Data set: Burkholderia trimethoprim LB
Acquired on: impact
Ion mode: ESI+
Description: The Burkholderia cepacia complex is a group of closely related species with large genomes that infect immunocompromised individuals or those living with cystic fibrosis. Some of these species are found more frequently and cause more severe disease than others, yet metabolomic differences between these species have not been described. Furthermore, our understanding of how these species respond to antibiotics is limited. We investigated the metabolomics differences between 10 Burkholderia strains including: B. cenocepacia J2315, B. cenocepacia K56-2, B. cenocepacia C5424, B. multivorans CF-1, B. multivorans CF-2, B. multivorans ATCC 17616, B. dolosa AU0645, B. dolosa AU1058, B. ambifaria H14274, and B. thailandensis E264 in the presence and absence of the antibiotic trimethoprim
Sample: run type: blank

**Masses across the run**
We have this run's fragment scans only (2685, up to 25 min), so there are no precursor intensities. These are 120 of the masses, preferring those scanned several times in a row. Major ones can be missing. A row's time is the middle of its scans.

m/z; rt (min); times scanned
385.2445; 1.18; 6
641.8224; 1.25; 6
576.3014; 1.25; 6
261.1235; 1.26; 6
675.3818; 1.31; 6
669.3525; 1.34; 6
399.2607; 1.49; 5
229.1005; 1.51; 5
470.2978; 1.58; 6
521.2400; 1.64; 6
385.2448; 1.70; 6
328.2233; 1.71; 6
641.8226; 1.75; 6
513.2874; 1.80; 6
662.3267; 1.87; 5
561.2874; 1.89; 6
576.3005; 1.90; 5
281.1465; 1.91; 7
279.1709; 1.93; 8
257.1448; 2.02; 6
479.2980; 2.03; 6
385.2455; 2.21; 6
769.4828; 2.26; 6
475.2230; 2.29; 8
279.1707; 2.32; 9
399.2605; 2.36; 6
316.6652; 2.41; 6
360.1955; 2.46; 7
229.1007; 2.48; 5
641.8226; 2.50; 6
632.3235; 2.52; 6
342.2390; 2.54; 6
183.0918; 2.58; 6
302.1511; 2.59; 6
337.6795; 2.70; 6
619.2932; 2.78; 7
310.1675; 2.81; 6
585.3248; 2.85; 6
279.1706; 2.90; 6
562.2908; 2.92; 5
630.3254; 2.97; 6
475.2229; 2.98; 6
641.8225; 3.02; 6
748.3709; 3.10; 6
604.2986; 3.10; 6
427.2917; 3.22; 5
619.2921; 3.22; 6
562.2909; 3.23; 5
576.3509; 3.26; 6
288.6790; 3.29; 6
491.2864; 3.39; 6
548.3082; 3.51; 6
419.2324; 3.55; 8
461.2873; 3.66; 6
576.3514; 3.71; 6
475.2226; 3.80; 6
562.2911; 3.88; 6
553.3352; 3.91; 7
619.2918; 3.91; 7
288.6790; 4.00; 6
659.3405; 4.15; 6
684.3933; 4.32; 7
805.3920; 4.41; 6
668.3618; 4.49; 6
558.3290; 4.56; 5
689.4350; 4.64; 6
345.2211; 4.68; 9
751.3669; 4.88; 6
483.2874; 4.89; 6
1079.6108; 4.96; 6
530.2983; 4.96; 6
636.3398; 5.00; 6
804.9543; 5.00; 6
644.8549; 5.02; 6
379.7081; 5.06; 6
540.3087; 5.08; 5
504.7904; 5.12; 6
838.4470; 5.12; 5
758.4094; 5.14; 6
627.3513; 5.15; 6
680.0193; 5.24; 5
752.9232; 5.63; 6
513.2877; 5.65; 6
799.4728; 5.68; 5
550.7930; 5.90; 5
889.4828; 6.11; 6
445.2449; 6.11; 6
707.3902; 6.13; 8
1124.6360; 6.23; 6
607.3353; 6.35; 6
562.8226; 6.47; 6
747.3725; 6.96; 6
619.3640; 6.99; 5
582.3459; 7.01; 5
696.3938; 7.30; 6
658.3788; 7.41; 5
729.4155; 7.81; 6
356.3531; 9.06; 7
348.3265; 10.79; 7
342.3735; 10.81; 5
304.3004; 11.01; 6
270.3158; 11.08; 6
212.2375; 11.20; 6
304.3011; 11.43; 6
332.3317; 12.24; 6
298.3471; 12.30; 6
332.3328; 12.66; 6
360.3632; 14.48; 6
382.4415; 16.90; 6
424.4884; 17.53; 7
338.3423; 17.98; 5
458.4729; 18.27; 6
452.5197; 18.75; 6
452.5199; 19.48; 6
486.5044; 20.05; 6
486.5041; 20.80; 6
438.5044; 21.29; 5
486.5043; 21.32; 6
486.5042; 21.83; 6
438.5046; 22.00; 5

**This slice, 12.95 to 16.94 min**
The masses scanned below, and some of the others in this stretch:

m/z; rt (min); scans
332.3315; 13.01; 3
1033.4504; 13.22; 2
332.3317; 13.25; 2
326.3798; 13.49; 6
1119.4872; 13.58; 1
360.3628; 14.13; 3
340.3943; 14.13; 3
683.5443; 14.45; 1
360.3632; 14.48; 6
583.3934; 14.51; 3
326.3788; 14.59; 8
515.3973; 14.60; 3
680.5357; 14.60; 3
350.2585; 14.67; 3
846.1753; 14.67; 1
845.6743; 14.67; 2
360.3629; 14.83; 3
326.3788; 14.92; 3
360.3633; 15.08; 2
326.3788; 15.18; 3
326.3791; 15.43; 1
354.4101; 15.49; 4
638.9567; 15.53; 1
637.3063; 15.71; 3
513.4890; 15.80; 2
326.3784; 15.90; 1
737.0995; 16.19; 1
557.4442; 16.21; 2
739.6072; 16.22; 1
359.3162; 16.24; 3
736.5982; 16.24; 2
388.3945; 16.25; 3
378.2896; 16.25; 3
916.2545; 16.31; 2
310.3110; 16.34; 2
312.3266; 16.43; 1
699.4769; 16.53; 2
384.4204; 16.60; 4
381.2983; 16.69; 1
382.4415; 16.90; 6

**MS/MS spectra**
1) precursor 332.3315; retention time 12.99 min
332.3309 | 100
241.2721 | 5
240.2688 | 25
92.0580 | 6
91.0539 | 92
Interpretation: Benzyl-dimethyl-tetradecylammonium, CCCCCCCCCCCCCC[N+](C)(C)Cc1ccccc1 or a close isomer (C23H42N, [M]+). Estimated probability 0.94.
Peak assignments:
91.0539: C7H7+
240.2688: C16H34N+ loss of C7H8
332.3309: C23H42N+ (precursor)

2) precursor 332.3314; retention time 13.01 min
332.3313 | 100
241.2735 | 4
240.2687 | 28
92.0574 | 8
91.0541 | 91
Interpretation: Benzyl-dimethyl-tetradecylammonium, CCCCCCCCCCCCCC[N+](C)(C)Cc1ccccc1 or a close isomer (C23H42N, [M]+). Estimated probability 0.94.
Peak assignments:
91.0541: C7H7+
240.2687: C16H34N+ loss of C7H8
332.3313: C23H42N+ (precursor)

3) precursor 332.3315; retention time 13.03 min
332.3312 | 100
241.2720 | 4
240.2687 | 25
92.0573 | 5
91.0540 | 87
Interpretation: Benzyl-dimethyl-tetradecylammonium, CCCCCCCCCCCCCC[N+](C)(C)Cc1ccccc1 or a close isomer (C23H42N, [M]+). Estimated probability 0.94.
Peak assignments:
91.0540: C7H7+
240.2687: C16H34N+ loss of C7H8
332.3312: C23H42N+ (precursor)

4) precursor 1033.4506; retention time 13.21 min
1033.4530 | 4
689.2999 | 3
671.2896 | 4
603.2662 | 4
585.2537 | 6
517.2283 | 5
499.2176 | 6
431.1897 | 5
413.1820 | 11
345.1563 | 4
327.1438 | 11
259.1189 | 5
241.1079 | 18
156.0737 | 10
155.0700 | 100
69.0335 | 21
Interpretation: Likely formula C48H72O24 ([M+H]+, ion C48H73O24+). Estimated probability 0.84. Likely class: Carboxylic acids and derivatives.
Candidates for C48H72O24 [M+H]+, with the chance of each:
12% CC1CC(=O)OC(C)CC(=O)OC(C)CC(=O)OC(C)CC(=O)OC(C)CC(=O)OC(C)CC(=O)OC(C)CC(=O)OC(C)CC(=O)OC(C)CC(=O)OC(C)CC(=O)OC(C)CC(=O)OC(C)CC(=O)O1 (in silico)
88% not listed
Peak assignments:
69.0335: C4H5O+
155.0700: C8H11O3+
241.1079: C12H17O5+
327.1438: C16H23O7+
413.1820: C20H29O9+
431.1897: C20H31O10+
499.2176: C24H35O11+
517.2283: C24H37O12+
585.2537: C28H41O13+
671.2896: C32H47O15+
1033.4530: C48H73O24+ (precursor)

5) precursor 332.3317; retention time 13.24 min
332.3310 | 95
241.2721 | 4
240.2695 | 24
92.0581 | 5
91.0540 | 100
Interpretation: Benzyl-dimethyl-tetradecylammonium, CCCCCCCCCCCCCC[N+](C)(C)Cc1ccccc1 or a close isomer (C23H42N, [M]+). Estimated probability 0.93. Likely class: Benzene and substituted derivatives.
Peak assignments:
91.0540: C7H7+
240.2695: C16H34N+ loss of C7H8
332.3310: C23H42N+ (precursor)

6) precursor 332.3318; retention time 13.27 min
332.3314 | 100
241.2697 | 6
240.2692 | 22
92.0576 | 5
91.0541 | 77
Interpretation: Benzyl-dimethyl-tetradecylammonium, CCCCCCCCCCCCCC[N+](C)(C)Cc1ccccc1 or a close isomer (C23H42N, [M]+). Estimated probability 0.94.
Peak assignments:
91.0541: C7H7+
240.2692: C16H34N+ loss of C7H8
332.3314: C23H42N+ (precursor)

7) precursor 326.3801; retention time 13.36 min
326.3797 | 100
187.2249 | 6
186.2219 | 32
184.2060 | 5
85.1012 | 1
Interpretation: Didecyl-dimethylammonium, CCCCCCCCCC[N+](C)(C)CCCCCCCCCC or a close isomer (C22H48N, [M]+). Estimated probability 0.96. Likely class: Organonitrogen compounds.
Peak assignments:
85.1012: C6H13+
184.2060: C12H26N+ loss of C10H22
186.2219: C12H28N+ loss of C10H20
326.3797: C22H48N+ (precursor)

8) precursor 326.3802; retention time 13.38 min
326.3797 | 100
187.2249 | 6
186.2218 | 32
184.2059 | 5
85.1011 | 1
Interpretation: Didecyl-dimethylammonium, CCCCCCCCCC[N+](C)(C)CCCCCCCCCC or a close isomer (C22H48N, [M]+). Estimated probability 0.96.
Peak assignments:
85.1011: C6H13+
184.2059: C12H26N+ loss of C10H22
186.2218: C12H28N+ loss of C10H20
326.3797: C22H48N+ (precursor)

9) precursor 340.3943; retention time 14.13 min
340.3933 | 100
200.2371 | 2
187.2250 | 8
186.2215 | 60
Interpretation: Ion formula C23H50N+; adduct and structure open. Estimated probability 1.00.
Peak assignments:
186.2215: C12H28N+ loss of C11H22
340.3933: C23H50N+ (precursor)

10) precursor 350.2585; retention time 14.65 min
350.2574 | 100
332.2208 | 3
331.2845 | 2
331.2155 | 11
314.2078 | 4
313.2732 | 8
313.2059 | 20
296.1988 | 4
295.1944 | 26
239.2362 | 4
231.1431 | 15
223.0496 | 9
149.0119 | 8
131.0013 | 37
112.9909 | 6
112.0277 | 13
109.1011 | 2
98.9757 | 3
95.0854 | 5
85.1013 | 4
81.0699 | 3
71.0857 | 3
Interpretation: Fragments with one fitting formula: 109.1011 C8H13+, 95.0854 C7H11+, 85.1013 C6H13+, 81.0699 C6H9+, 71.0857 C5H11+.

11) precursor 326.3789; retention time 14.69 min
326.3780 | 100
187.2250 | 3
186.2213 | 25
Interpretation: [M]+ of C22H48N; probably Didecyl-dimethylammonium, CCCCCCCCCC[N+](C)(C)CCCCCCCCCC or a near isomer. Estimated probability 0.73.
Peak assignments:
186.2213: C12H28N+ loss of C10H20
326.3780: C22H48N+ (precursor)

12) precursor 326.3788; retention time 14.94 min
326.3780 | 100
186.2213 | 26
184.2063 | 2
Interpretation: [M]+ of C22H48N; probably Didecyl-dimethylammonium, CCCCCCCCCC[N+](C)(C)CCCCCCCCCC or a near isomer. Estimated probability 0.90. Likely class: Organonitrogen compounds. A better scan would help confirm this.
Peak assignments:
184.2063: C12H26N+ loss of C10H22
186.2213: C12H28N+ loss of C10H20
326.3780: C22H48N+ (precursor)

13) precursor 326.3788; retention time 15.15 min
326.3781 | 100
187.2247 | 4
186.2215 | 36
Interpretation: Didecyl-dimethylammonium, CCCCCCCCCC[N+](C)(C)CCCCCCCCCC or a close isomer (C22H48N, [M]+). Estimated probability 0.95.
Candidates for C22H48N [M]+, with the chance of each:
48% Didecyl-dimethylammonium, CCCCCCCCCC[N+](C)(C)CCCCCCCCCC
52% not listed
Peak assignments:
186.2215: C12H28N+ loss of C10H20
326.3781: C22H48N+ (precursor)

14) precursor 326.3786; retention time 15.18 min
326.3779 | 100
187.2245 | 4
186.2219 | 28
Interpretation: Didecyl-dimethylammonium, CCCCCCCCCC[N+](C)(C)CCCCCCCCCC or a close isomer (C22H48N, [M]+). Estimated probability 0.95.
Candidates for C22H48N [M]+, with the chance of each:
48% Didecyl-dimethylammonium, CCCCCCCCCC[N+](C)(C)CCCCCCCCCC
52% not listed
Peak assignments:
186.2219: C12H28N+ loss of C10H20
326.3779: C22H48N+ (precursor)

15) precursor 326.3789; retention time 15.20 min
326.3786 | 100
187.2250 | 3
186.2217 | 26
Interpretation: Didecyl-dimethylammonium, CCCCCCCCCC[N+](C)(C)CCCCCCCCCC or a close isomer (C22H48N, [M]+). Estimated probability 0.95.
Candidates for C22H48N [M]+, with the chance of each:
48% Didecyl-dimethylammonium, CCCCCCCCCC[N+](C)(C)CCCCCCCCCC
52% not listed
Peak assignments:
186.2217: C12H28N+ loss of C10H20
326.3786: C22H48N+ (precursor)

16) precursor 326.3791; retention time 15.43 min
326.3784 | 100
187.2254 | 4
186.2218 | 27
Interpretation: Didecyl-dimethylammonium, CCCCCCCCCC[N+](C)(C)CCCCCCCCCC or a close isomer (C22H48N, [M]+). Estimated probability 0.95.
Candidates for C22H48N [M]+, with the chance of each:
48% Didecyl-dimethylammonium, CCCCCCCCCC[N+](C)(C)CCCCCCCCCC
52% not listed
Peak assignments:
186.2218: C12H28N+ loss of C10H20
326.3784: C22H48N+ (precursor)

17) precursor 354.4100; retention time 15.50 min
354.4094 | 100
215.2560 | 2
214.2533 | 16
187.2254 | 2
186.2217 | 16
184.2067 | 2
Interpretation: Ion formula C24H52N+; adduct and structure open. Estimated probability 1.00. Likely class: Organonitrogen compounds.
Peak assignments:
184.2067: C12H26N+ loss of C12H26
186.2217: C12H28N+ loss of C12H24
214.2533: C14H32N+ loss of C10H20
354.4094: C24H52N+ (precursor)

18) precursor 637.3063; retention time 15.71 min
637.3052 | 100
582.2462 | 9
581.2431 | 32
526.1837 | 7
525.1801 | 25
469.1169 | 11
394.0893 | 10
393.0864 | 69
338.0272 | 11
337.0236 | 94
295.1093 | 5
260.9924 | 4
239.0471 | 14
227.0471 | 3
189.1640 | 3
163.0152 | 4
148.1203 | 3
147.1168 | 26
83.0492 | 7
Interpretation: Best ion formula, uncertain: C33H51O8P2+. Estimated probability 0.58.
Candidates for C33H50O8P2 [M+H]+, with the chance of each:
47% CC(C)(C)c1ccc(OP2(=O)OCC3(CO2)COP(=O)(Oc2ccc(C(C)(C)C)cc2C(C)(C)C)OC3)c(C(C)(C)C)c1
53% not listed
Peak assignments:
83.0492: C5H7O+
147.1168: C11H15+
163.0152: C5H8O4P+
239.0471: C11H12O4P+
295.1093: C15H20O4P+
337.0236: C11H15O8P2+
393.0864: C15H23O8P2+
469.1169: C21H27O8P2+ loss of C12H24
525.1801: C25H35O8P2+ loss of C8H16
581.2431: C29H43O8P2+ loss of C4H8
637.3052: C33H51O8P2+ (precursor)

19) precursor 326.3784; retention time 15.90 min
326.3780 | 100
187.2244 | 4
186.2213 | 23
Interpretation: Didecyl-dimethylammonium, CCCCCCCCCC[N+](C)(C)CCCCCCCCCC or a close isomer (C22H48N, [M]+). Estimated probability 0.95.
Candidates for C22H48N [M]+, with the chance of each:
48% Didecyl-dimethylammonium, CCCCCCCCCC[N+](C)(C)CCCCCCCCCC
52% not listed
Peak assignments:
186.2213: C12H28N+ loss of C10H20
326.3780: C22H48N+ (precursor)

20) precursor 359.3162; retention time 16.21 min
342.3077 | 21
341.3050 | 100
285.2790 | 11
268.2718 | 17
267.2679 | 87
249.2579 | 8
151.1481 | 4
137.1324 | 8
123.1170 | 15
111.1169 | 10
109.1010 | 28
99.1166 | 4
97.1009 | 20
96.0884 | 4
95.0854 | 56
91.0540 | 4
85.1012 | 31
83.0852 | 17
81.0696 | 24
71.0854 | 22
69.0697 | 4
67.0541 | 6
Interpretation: MG 18:0, C21H42O4, [M+H]+ (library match).
Peak assignments:
67.0541: C5H7+
69.0697: C5H9+
71.0854: C5H11+
81.0696: C6H9+
83.0852: C6H11+
85.1012: C6H13+
95.0854: C7H11+
97.1009: C7H13+
99.1166: C7H15+
109.1010: C8H13+
111.1169: C8H15+
123.1170: C9H15+
137.1324: C10H17+
151.1481: C11H19+
249.2579: C18H33+
267.2679: C18H35O+ loss of C3H8O3
285.2790: C18H37O2+ loss of C3H6O2
341.3050: C21H41O3+ loss of H2O

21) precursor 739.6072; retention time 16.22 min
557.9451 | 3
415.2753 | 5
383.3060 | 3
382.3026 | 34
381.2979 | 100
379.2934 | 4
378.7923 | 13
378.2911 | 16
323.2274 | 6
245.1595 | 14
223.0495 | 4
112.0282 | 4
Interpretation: Elutes with scan 20, and together they fit one molecule, C21H42O4, as [M+H]+ there and [2M+Na]+ here. The ion is then C42H84NaO8+.
Peak assignments:
381.2979: C21H42NaO4+

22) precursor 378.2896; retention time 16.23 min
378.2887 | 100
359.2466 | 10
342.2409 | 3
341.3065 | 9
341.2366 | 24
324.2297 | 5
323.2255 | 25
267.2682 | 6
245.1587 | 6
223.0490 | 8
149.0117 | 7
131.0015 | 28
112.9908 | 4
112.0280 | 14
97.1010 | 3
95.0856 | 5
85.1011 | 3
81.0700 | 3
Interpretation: Fragments with one fitting formula: 97.1010 C7H13+, 95.0856 C7H11+, 85.1011 C6H13+, 81.0700 C6H9+.

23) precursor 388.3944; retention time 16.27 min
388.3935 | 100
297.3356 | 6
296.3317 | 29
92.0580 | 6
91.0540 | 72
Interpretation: N-Benzyldimethylstearyl ammonium, CCCCCCCCCCCCCCCCCC[N+](C)(C)Cc1ccccc1 or a close isomer (C27H50N, [M]+). Estimated probability 0.96. Likely class: Benzene and substituted derivatives.
Peak assignments:
91.0540: C7H7+
296.3317: C20H42N+ loss of C7H8
388.3935: C27H50N+ (precursor)

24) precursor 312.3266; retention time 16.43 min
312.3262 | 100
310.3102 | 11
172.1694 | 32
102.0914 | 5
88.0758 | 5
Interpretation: [M+H]+ of C20H41NO; a weak lead is N-decyldecanamide, CCCCCCCCCCNC(=O)CCCCCCCCC or something close to it. Estimated probability 0.69. Likely class: Fatty Acyls.
Peak assignments:
88.0758: C4H10NO+
102.0914: C5H12NO+
172.1694: C10H22NO+ loss of C10H20
312.3262: C20H42NO+ (precursor)

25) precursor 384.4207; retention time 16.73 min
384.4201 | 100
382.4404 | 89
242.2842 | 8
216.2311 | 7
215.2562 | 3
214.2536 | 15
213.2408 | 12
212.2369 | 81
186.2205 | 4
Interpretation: Best ion formula, uncertain: C25H54NO+.

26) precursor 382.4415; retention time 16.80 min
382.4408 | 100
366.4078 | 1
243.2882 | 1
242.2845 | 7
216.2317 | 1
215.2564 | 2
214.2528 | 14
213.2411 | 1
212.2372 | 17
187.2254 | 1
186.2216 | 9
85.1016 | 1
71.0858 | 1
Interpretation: Ion formula C26H56N+; adduct and structure open. Estimated probability 1.00.
Peak assignments:
71.0858: C5H11+
85.1016: C6H13+
186.2216: C12H28N+ loss of C14H28
212.2372: C14H30N+ loss of C12H26
214.2528: C14H32N+ loss of C12H24
242.2845: C16H36N+ loss of C10H20
366.4078: C25H52N+ loss of CH4
382.4408: C26H56N+ (precursor)

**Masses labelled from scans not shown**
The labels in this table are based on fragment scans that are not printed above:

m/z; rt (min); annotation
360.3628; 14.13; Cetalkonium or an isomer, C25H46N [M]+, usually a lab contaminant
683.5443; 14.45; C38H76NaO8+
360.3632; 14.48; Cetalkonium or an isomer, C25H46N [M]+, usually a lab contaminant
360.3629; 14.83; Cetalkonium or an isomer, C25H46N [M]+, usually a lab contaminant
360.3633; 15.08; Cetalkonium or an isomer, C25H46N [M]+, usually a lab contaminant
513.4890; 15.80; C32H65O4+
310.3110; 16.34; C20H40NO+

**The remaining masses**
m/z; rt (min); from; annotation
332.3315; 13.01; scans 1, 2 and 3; Benzyl-dimethyl-tetradecylammonium or an isomer, C23H42N [M]+, usually a lab contaminant
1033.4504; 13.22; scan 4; probably C48H72O24 [M+H]+
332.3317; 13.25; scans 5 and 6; Benzyl-dimethyl-tetradecylammonium or an isomer, C23H42N [M]+, usually a lab contaminant
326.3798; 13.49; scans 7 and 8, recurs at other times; Didecyl-dimethylammonium or an isomer, C22H48N [M]+, usually a lab contaminant (perhaps background, or a peak's tail)
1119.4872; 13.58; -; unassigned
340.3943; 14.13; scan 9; C23H50N+
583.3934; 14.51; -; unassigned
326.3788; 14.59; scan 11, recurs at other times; likely Didecyl-dimethylammonium or an isomer, C22H48N [M]+, usually a lab contaminant (perhaps background, or a peak's tail)
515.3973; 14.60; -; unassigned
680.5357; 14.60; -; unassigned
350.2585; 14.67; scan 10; unassigned
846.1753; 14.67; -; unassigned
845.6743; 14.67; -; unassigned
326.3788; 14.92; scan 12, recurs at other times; likely Didecyl-dimethylammonium or an isomer, C22H48N [M]+, usually a lab contaminant (perhaps background, or a peak's tail)
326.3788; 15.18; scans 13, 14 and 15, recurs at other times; Didecyl-dimethylammonium or an isomer, C22H48N [M]+, usually a lab contaminant (perhaps background, or a peak's tail)
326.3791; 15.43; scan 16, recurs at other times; Didecyl-dimethylammonium or an isomer, C22H48N [M]+, usually a lab contaminant (perhaps background, or a peak's tail)
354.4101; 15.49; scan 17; C24H52N+
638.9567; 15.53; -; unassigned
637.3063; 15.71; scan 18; tentatively C33H51O8P2+
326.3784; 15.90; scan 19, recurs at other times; Didecyl-dimethylammonium or an isomer, C22H48N [M]+, usually a lab contaminant (perhaps background, or a peak's tail)
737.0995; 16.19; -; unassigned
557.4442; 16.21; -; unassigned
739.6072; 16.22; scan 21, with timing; probably [2M+Na]+ of the molecule that gives 359.3162 (putatively MG 18:0)
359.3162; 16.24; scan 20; putatively MG 18:0, C21H42O4 [M+H]+
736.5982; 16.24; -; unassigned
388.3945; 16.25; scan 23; N-Benzyldimethylstearyl ammonium or an isomer, C27H50N [M]+, usually a lab contaminant
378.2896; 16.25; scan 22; unassigned
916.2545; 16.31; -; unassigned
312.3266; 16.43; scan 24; tentatively N-decyldecanamide or an isomer, C20H41NO [M+H]+, usually a lab contaminant
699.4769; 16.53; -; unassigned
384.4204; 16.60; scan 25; tentatively C25H54NO+
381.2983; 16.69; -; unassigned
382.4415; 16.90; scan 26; C26H56N+

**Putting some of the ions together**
- At 16.24 min, 2 masses probably come from one molecule, putatively MG 18:0 (C21H42O4): 359.3162 [M+H]+ and 739.6072 [2M+Na]+.